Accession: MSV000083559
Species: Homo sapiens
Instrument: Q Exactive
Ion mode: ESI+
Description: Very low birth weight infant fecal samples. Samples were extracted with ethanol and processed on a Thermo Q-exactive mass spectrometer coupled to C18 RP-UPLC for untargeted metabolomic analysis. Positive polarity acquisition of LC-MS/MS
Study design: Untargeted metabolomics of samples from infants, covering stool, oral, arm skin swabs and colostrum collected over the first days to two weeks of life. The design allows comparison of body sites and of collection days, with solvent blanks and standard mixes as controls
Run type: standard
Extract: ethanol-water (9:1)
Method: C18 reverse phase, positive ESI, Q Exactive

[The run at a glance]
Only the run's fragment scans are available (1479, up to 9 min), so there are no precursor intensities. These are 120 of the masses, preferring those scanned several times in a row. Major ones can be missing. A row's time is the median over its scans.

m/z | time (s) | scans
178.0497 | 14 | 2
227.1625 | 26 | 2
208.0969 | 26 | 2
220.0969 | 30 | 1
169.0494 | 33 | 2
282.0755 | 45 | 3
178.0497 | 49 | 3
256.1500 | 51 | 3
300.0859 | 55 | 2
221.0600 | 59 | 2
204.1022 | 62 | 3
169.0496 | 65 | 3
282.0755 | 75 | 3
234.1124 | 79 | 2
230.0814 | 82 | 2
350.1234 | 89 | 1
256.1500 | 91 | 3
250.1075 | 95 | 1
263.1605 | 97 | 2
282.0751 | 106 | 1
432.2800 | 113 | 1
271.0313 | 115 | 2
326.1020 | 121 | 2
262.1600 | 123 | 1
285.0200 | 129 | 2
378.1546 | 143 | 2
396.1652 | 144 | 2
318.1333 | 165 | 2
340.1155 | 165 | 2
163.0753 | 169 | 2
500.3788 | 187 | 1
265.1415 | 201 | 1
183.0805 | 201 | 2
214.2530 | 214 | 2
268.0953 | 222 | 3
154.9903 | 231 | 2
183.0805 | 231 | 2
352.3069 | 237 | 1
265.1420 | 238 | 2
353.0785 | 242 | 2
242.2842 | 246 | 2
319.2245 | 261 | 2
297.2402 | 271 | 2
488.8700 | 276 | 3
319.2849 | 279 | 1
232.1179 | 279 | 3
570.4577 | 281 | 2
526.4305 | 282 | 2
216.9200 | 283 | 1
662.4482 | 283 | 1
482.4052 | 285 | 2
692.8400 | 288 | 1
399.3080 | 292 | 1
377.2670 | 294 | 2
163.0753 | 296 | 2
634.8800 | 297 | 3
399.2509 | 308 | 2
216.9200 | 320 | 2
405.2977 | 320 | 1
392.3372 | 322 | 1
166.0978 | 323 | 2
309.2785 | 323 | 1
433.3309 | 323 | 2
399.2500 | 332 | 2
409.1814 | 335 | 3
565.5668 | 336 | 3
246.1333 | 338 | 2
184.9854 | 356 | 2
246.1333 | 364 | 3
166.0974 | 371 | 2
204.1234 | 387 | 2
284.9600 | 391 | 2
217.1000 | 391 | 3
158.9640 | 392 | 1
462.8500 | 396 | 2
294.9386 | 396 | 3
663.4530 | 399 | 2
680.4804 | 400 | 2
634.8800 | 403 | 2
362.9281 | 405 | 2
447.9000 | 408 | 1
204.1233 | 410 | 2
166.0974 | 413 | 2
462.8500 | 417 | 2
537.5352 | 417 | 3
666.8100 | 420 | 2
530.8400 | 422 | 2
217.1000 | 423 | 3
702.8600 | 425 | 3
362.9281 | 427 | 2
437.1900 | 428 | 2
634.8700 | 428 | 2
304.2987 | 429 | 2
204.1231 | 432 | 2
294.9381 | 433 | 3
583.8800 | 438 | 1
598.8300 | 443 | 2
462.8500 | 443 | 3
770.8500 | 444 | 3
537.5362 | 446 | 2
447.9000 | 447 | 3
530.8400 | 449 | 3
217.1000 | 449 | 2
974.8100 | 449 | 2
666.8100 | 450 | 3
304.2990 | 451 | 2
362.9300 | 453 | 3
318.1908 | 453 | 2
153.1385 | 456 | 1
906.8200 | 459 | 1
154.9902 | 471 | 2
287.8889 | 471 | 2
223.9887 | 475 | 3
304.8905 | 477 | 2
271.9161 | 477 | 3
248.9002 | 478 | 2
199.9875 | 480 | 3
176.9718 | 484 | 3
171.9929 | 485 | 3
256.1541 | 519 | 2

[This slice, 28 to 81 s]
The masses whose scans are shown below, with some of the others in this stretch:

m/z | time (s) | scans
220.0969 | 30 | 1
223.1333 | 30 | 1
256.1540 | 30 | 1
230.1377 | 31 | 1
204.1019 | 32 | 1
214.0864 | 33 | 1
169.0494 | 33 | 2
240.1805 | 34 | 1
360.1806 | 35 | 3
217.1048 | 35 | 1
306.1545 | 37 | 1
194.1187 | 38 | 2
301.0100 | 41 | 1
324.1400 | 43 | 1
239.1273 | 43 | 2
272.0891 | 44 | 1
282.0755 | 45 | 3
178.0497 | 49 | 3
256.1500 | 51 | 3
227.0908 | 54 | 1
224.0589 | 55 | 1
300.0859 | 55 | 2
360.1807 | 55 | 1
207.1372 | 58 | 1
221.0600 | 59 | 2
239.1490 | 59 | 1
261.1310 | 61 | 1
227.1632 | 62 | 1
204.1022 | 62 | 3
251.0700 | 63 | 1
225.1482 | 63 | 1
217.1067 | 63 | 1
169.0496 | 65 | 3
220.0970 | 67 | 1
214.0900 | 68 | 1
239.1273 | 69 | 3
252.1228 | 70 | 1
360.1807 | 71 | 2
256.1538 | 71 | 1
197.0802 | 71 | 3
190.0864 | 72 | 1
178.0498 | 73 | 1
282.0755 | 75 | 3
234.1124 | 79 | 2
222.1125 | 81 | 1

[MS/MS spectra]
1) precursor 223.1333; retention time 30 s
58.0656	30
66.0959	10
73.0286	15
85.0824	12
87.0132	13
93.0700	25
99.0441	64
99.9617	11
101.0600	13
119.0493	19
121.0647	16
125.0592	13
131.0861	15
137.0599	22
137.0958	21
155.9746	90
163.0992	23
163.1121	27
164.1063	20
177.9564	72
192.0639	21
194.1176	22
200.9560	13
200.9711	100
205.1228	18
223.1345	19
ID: Tentative composition C13H19O3+.

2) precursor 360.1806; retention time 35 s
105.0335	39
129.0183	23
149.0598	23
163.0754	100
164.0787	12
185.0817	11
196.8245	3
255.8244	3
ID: C20H26NO5+; most likely C20H22O5 as [M+NH4]+. No structure assigned. (p = 0.95).
Annotated peaks: 185.0817 = C9H13O4+ | 163.0754 = C10H11O2+ | 149.0598 = C9H9O2+ | 129.0183 = C5H5O4+ | 105.0335 = C7H5O+

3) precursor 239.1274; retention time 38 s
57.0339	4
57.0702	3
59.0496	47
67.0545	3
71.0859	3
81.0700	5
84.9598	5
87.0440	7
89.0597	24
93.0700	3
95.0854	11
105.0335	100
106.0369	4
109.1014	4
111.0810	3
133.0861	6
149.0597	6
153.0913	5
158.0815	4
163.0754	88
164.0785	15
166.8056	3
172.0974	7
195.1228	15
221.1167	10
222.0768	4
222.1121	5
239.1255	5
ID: C13H19O4+; most likely C13H18O4 as [M+H]+. No structure assigned. (p = 0.94).
Annotated peaks: 239.1255 = precursor | 221.1167 = C13H17O3+ loss of H2O | 163.0754 = C10H11O2+ loss of C3H8O2 | 153.0913 = C9H13O2+ loss of C4H6O2 | 149.0597 = C9H9O2+ loss of C4H10O2 | 133.0861 = C6H13O3+ | 105.0335 = C7H5O+ | 95.0854 = C7H11+ | 89.0597 = C4H9O2+ | 87.0440 = C4H7O2+ | 81.0700 = C6H9+ | 59.0496 = C3H7O+
Ranked candidates for C13H18O4 [M+H]+: 2-[2-(2-methoxyethoxy)ethoxy]-1-phenylethanone, COCCOCCOCC(=O)c1ccccc1 0.14 | 1-(2-hydroxypropoxy)propan-2-yl benzoate, CC(O)COCC(C)OC(=O)c1ccccc1 0.09 | other 0.77

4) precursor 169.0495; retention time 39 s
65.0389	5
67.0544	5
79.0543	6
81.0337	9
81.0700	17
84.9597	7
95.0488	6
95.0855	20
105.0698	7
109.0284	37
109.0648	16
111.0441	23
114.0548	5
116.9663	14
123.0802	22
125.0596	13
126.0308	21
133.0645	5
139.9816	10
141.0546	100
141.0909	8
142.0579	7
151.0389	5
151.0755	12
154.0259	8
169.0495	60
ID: Ion formula C8H9O4+; adduct and structure open. (p = 1.00).
Annotated peaks: 169.0495 = precursor | 151.0389 = C8H7O3+ loss of H2O | 141.0546 = C7H9O3+ loss of CO | 126.0308 = C6H6O3+• | 125.0596 = C7H9O2+ loss of CO2 | 111.0441 = C6H7O2+ loss of C2H2O2 | 109.0284 = C6H5O2+ loss of C2H4O2 | 95.0488 = C6H7O+ loss of C2H2O3 | 81.0700 = C6H9+ loss of C2O4 | 81.0337 = C5H5O+ loss of C3H4O3 | 79.0543 = C6H7+ loss of C2H2O4 | 67.0544 = C5H7+ | 65.0389 = C5H5+

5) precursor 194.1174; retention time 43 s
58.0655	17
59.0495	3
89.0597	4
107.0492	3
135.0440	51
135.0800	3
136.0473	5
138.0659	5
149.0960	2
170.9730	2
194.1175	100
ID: Ion formula C11H16NO2+; adduct and structure open. (p = 1.00).
Annotated peaks: 194.1175 = precursor | 149.0960 = C10H13O+ loss of CH3NO | 135.0800 = C9H11O+ loss of C2H5NO | 135.0440 = C8H7O2+ loss of C3H9N | 107.0492 = C7H7O+ loss of C4H9NO | 59.0495 = C3H7O+ | 58.0655 = C3H8N+
Ranked candidates for C11H16NO2 [M]+: (4-carboxyphenyl)methyl-trimethylazanium, C[N+](C)(C)Cc1ccc(C(=O)O)cc1 0.15 | other 0.85

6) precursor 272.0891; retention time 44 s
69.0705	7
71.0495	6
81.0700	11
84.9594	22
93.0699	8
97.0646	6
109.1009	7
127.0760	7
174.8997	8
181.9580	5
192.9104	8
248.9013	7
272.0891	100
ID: Tentative composition C10H19KNO5+. This ion alone may not settle the call. (p = 0.59).
Annotated peaks: 272.0891 = precursor | 127.0760 = C7H11O2+ | 109.1009 = C8H13+ | 97.0646 = C6H9O+ | 93.0699 = C7H9+ | 81.0700 = C6H9+ | 71.0495 = C4H7O+ | 69.0705 = C5H9+

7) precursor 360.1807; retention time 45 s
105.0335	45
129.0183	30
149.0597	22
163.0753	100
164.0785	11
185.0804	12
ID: C20H26NO5+; most likely C20H22O5 as [M+NH4]+. No structure assigned. (p = 0.95). Likely class: Benzene and substituted derivatives.
Annotated peaks: 185.0804 = C9H13O4+ | 163.0753 = C10H11O2+ | 149.0597 = C9H9O2+ | 129.0183 = C5H5O4+ | 105.0335 = C7H5O+

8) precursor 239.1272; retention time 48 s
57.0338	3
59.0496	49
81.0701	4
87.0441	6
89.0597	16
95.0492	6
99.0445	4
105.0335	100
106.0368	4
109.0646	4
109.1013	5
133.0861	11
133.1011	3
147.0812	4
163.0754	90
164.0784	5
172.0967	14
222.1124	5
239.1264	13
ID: C13H19O4+; most likely C13H18O4 as [M+H]+. No structure assigned. (p = 0.96).
Annotated peaks: 239.1264 = precursor | 163.0754 = C10H11O2+ loss of C3H8O2 | 133.0861 = C6H13O3+ | 109.1013 = C8H13+ | 109.0646 = C7H9O+ | 105.0335 = C7H5O+ | 95.0492 = C6H7O+ | 89.0597 = C4H9O2+ | 87.0441 = C4H7O2+ | 81.0701 = C6H9+ | 59.0496 = C3H7O+
Ranked candidates for C13H18O4 [M+H]+: 2-[2-(2-methoxyethoxy)ethoxy]-1-phenylethanone, COCCOCCOCC(=O)c1ccccc1 0.14 | 1-(2-hydroxypropoxy)propan-2-yl benzoate, CC(O)COCC(C)OC(=O)c1ccccc1 0.09 | other 0.77

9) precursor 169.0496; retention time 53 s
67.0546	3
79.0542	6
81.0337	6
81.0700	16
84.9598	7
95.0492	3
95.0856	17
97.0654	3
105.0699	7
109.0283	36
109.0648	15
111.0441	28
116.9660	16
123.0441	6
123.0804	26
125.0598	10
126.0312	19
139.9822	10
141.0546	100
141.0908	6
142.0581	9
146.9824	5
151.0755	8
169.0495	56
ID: C8H9O4+; most likely C8H8O4 as [M+H]+. No structure assigned. (p = 0.95).
Annotated peaks: 169.0495 = precursor | 141.0546 = C7H9O3+ loss of CO | 126.0312 = C6H6O3+• | 125.0598 = C7H9O2+ loss of CO2 | 123.0441 = C7H7O2+ loss of CH2O2 | 111.0441 = C6H7O2+ loss of C2H2O2 | 109.0283 = C6H5O2+ loss of C2H4O2 | 81.0700 = C6H9+ loss of C2O4 | 81.0337 = C5H5O+ loss of C3H4O3 | 79.0542 = C6H7+ loss of C2H2O4
Ranked candidates for C8H8O4 [M+H]+: 2,6-Dimethoxyquinone, COC1=CC(=O)C=C(OC)C1=O 0.17 | 2,5-Dimethoxy-1,4-benzoquinone, COC1=CC(=O)C(OC)=CC1=O 0.10 | 4,5-dimethoxycyclohexa-3,5-diene-1,2-dione, COC1=CC(=O)C(=O)C=C1OC 0.04 | 3,5-dimethoxycyclohexa-3,5-diene-1,2-dione, COC1=CC(=O)C(=O)C(OC)=C1 0.04 | 2,3-Dimethoxy-1,4-benzoquinone, COC1=C(OC)C(=O)C=CC1=O 0.03 | other 0.62

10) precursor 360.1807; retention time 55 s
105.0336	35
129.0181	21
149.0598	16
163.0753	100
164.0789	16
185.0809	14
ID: C20H26NO5+; most likely C20H22O5 as [M+NH4]+. No structure assigned. (p = 0.95). Likely class: Benzene and substituted derivatives.
Annotated peaks: 185.0809 = C9H13O4+ | 163.0753 = C10H11O2+ | 149.0598 = C9H9O2+ | 129.0181 = C5H5O4+ | 105.0336 = C7H5O+

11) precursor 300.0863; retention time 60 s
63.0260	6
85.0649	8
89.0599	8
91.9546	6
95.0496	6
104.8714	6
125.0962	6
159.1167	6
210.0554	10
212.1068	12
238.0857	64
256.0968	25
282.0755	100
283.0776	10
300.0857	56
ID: C16H14NO5+; most likely C16H13NO5 as [M+H]+. No structure assigned. (p = 0.89).
Annotated peaks: 300.0857 = precursor | 282.0755 = C16H12NO4+ loss of H2O | 256.0968 = C15H14NO3+ loss of CO2 | 238.0857 = C15H12NO2+ loss of CH2O3 | 212.1068 = C14H14NO+ loss of C2O4 | 210.0554 = C13H8NO2+ loss of C3H6O3 | 95.0496 = C6H7O+

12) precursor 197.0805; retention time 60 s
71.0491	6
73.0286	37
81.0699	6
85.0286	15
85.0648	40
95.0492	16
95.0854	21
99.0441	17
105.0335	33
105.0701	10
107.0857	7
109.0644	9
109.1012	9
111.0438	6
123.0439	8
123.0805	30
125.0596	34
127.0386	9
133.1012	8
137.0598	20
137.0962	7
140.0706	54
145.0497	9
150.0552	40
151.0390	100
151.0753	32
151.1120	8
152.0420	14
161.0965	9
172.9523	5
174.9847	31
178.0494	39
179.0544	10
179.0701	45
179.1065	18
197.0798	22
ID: Ion formula C10H13O4+; adduct and structure open. (p = 1.00).
Annotated peaks: 197.0798 = precursor | 179.0701 = C10H11O3+ loss of H2O | 151.0753 = C9H11O2+ loss of CH2O2 | 151.0390 = C8H7O3+ loss of C2H6O | 145.0497 = C6H9O4+ loss of C4H4 | 137.0598 = C8H9O2+ loss of C2H4O2 | 127.0386 = C6H7O3+ loss of C4H6O | 125.0596 = C7H9O2+ loss of C3H4O2 | 123.0805 = C8H11O+ loss of C2H2O3 | 123.0439 = C7H7O2+ loss of C3H6O2 | 111.0438 = C6H7O2+ loss of C4H6O2 | 109.1012 = C8H13+ loss of C2O4 | 109.0644 = C7H9O+ loss of C3H4O3 | 107.0857 = C8H11+ loss of C2H2O4 | 105.0701 = C8H9+ loss of C2H4O4 | 105.0335 = C7H5O+ loss of C3H8O3 | 99.0441 = C5H7O2+ loss of C5H6O2 | 95.0854 = C7H11+ | 95.0492 = C6H7O+ | 85.0648 = C5H9O+ | 85.0286 = C4H5O2+ | 81.0699 = C6H9+ | 73.0286 = C3H5O2+ | 71.0491 = C4H7O+
Ranked candidates for C10H12O4 [M+H]+: Cantharidin, CC12C(=O)OC(=O)C1(C)C1CCC2O1 0.18 | other 0.82

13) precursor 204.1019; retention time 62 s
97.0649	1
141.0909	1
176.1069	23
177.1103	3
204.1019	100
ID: C12H14NO2+; most likely C12H13NO2 as [M+H]+. No structure assigned. (p = 0.91).
Annotated peaks: 204.1019 = precursor | 176.1069 = C11H14NO+ loss of CO | 97.0649 = C6H9O+

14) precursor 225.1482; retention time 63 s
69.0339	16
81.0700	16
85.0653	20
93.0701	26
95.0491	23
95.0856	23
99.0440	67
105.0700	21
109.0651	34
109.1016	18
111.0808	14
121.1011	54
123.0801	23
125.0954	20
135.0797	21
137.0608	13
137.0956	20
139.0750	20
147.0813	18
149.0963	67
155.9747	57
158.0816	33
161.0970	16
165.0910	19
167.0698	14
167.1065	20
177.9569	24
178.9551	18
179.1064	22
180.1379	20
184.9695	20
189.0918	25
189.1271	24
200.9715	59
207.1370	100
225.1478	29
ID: C13H21O3+; most likely C13H20O3 as [M+H]+. No structure assigned. (p = 0.85).
Annotated peaks: 225.1478 = precursor | 207.1370 = C13H19O2+ loss of H2O | 189.1271 = C13H17O+ loss of 2 H2O | 179.1064 = C11H15O2+ loss of C2H6O | 167.1065 = C10H15O2+ loss of C3H6O | 167.0698 = C9H11O3+ loss of C4H10 | 165.0910 = C10H13O2+ loss of C3H8O | 161.0970 = C11H13O+ | 149.0963 = C10H13O+ loss of C3H8O2 | 147.0813 = C10H11O+ | 139.0750 = C8H11O2+ loss of C5H10O | 137.0956 = C9H13O+ loss of C4H8O2 | 135.0797 = C9H11O+ loss of C4H10O2 | 125.0954 = C8H13O+ | 123.0801 = C8H11O+ | 121.1011 = C9H13+ | 111.0808 = C7H11O+ | 109.1016 = C8H13+ | 109.0651 = C7H9O+ | 105.0700 = C8H9+ | 99.0440 = C5H7O2+ | 95.0856 = C7H11+ | 95.0491 = C6H7O+ | 93.0701 = C7H9+ | 85.0653 = C5H9O+ | 81.0700 = C6H9+ | 69.0339 = C4H5O+

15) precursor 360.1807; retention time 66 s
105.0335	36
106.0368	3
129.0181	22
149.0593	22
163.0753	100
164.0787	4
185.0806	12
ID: C20H26NO5+; most likely C20H22O5 as [M+NH4]+. No structure assigned. (p = 0.95). Likely class: Benzene and substituted derivatives.
Annotated peaks: 185.0806 = C9H13O4+ | 163.0753 = C10H11O2+ | 149.0593 = C9H9O2+ | 129.0181 = C5H5O4+ | 105.0335 = C7H5O+

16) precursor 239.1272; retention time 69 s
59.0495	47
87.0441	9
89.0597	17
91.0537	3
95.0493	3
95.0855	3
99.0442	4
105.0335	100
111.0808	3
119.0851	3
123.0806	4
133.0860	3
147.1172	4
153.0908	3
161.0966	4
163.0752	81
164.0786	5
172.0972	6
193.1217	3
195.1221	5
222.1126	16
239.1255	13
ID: C13H19O4+; most likely C13H18O4 as [M+H]+. No structure assigned. (p = 0.96).
Annotated peaks: 239.1255 = precursor | 163.0752 = C10H11O2+ loss of C3H8O2 | 123.0806 = C8H11O+ | 105.0335 = C7H5O+ | 89.0597 = C4H9O2+ | 87.0441 = C4H7O2+ | 59.0495 = C3H7O+
Ranked candidates for C13H18O4 [M+H]+: 2-[2-(2-methoxyethoxy)ethoxy]-1-phenylethanone, COCCOCCOCC(=O)c1ccccc1 0.14 | 1-(2-hydroxypropoxy)propan-2-yl benzoate, CC(O)COCC(C)OC(=O)c1ccccc1 0.09 | other 0.77

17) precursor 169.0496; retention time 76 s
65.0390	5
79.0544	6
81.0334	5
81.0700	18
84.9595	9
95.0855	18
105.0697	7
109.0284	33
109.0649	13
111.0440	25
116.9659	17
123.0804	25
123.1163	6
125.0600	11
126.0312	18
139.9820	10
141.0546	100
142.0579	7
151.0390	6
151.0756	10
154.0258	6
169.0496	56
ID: C8H9O4+; most likely C8H8O4 as [M+H]+. No structure assigned. (p = 0.95).
Annotated peaks: 169.0496 = precursor | 151.0390 = C8H7O3+ loss of H2O | 141.0546 = C7H9O3+ loss of CO | 126.0312 = C6H6O3+• | 125.0600 = C7H9O2+ loss of CO2 | 111.0440 = C6H7O2+ loss of C2H2O2 | 109.0284 = C6H5O2+ loss of C2H4O2 | 81.0700 = C6H9+ loss of C2O4 | 81.0334 = C5H5O+ loss of C3H4O3 | 79.0544 = C6H7+ loss of C2H2O4 | 65.0390 = C5H5+
Ranked candidates for C8H8O4 [M+H]+: 2,6-Dimethoxyquinone, COC1=CC(=O)C=C(OC)C1=O 0.17 | 2,5-Dimethoxy-1,4-benzoquinone, COC1=CC(=O)C(OC)=CC1=O 0.10 | 4,5-dimethoxycyclohexa-3,5-diene-1,2-dione, COC1=CC(=O)C(=O)C=C1OC 0.04 | 3,5-dimethoxycyclohexa-3,5-diene-1,2-dione, COC1=CC(=O)C(=O)C(OC)=C1 0.04 | 2,3-Dimethoxy-1,4-benzoquinone, COC1=C(OC)C(=O)C=CC1=O 0.03 | other 0.62

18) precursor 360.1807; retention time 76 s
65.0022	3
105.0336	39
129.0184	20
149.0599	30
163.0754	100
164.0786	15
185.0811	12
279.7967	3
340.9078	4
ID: C20H26NO5+; most likely C20H22O5 as [M+NH4]+. No structure assigned. (p = 0.95).
Annotated peaks: 185.0811 = C9H13O4+ | 163.0754 = C10H11O2+ | 149.0599 = C9H9O2+ | 129.0184 = C5H5O4+ | 105.0336 = C7H5O+

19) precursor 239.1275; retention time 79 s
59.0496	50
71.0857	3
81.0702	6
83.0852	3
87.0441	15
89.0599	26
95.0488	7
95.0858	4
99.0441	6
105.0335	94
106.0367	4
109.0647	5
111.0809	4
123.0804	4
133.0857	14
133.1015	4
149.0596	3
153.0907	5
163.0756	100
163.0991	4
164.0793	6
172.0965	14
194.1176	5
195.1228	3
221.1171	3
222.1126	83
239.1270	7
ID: C13H19O4+; most likely C13H18O4 as [M+H]+. No structure assigned. (p = 0.91).
Annotated peaks: 239.1270 = precursor | 163.0756 = C10H11O2+ loss of C3H8O2 | 153.0907 = C9H13O2+ loss of C4H6O2 | 133.1015 = C10H13+ | 133.0857 = C6H13O3+ | 109.0647 = C7H9O+ | 105.0335 = C7H5O+ | 99.0441 = C5H7O2+ | 95.0488 = C6H7O+ | 89.0599 = C4H9O2+ | 87.0441 = C4H7O2+ | 81.0702 = C6H9+ | 59.0496 = C3H7O+
Ranked candidates for C13H18O4 [M+H]+: 2-[2-(2-methoxyethoxy)ethoxy]-1-phenylethanone, COCCOCCOCC(=O)c1ccccc1 0.14 | 1-(2-hydroxypropoxy)propan-2-yl benzoate, CC(O)COCC(C)OC(=O)c1ccccc1 0.09 | other 0.77

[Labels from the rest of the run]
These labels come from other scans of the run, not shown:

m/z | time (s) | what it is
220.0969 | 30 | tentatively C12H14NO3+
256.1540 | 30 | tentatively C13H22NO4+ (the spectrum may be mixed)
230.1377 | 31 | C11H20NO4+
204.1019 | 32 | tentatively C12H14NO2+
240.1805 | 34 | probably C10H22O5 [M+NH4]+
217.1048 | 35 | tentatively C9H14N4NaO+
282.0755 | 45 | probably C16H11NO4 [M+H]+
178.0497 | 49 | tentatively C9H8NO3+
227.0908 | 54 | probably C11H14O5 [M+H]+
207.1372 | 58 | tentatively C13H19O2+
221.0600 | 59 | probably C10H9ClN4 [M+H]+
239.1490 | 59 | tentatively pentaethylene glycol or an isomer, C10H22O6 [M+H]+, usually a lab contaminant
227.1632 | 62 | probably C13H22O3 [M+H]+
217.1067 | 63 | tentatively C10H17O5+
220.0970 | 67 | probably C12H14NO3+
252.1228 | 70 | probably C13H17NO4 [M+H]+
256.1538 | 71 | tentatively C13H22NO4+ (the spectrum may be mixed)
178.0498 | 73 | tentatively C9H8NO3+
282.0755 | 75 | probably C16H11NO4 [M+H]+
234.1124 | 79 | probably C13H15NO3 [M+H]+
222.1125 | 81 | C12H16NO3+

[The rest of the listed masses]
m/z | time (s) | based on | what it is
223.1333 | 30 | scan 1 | tentatively C13H19O3+
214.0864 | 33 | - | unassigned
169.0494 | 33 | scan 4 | C8H9O4+
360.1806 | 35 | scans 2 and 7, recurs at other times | probably C20H22O5 [M+NH4]+ (perhaps background, or a peak's tail)
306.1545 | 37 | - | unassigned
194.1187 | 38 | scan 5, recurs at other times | C11H16NO2+ (perhaps background, or a peak's tail)
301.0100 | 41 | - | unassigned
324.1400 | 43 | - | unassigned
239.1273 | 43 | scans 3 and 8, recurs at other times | probably C13H18O4 [M+H]+ (perhaps background, or a peak's tail)
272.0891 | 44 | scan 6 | tentatively C10H19KNO5+
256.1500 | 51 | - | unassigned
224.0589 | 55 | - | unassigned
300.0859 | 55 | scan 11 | probably C16H13NO5 [M+H]+
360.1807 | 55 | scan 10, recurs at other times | probably C20H22O5 [M+NH4]+ (perhaps background, or a peak's tail)
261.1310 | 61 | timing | probably [M+Na]+ of the molecule that gives 239.1490 (tentatively pentaethylene glycol or an isomer), usually a lab contaminant
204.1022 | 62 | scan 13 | probably C12H13NO2 [M+H]+
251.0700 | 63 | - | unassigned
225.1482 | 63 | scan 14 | probably C13H20O3 [M+H]+
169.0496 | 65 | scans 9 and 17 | probably C8H8O4 [M+H]+
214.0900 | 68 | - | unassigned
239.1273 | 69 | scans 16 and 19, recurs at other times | probably C13H18O4 [M+H]+ (perhaps background, or a peak's tail)
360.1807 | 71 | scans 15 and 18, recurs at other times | probably C20H22O5 [M+NH4]+ (perhaps background, or a peak's tail)
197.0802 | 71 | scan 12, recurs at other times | C10H13O4+ (perhaps background, or a peak's tail)
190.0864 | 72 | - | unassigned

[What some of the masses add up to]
- At 59 s, 2 masses probably come from one molecule, tentatively pentaethylene glycol or an isomer (C10H22O6), usually a lab contaminant: 239.1490 [M+H]+ and 261.1310 [M+Na]+.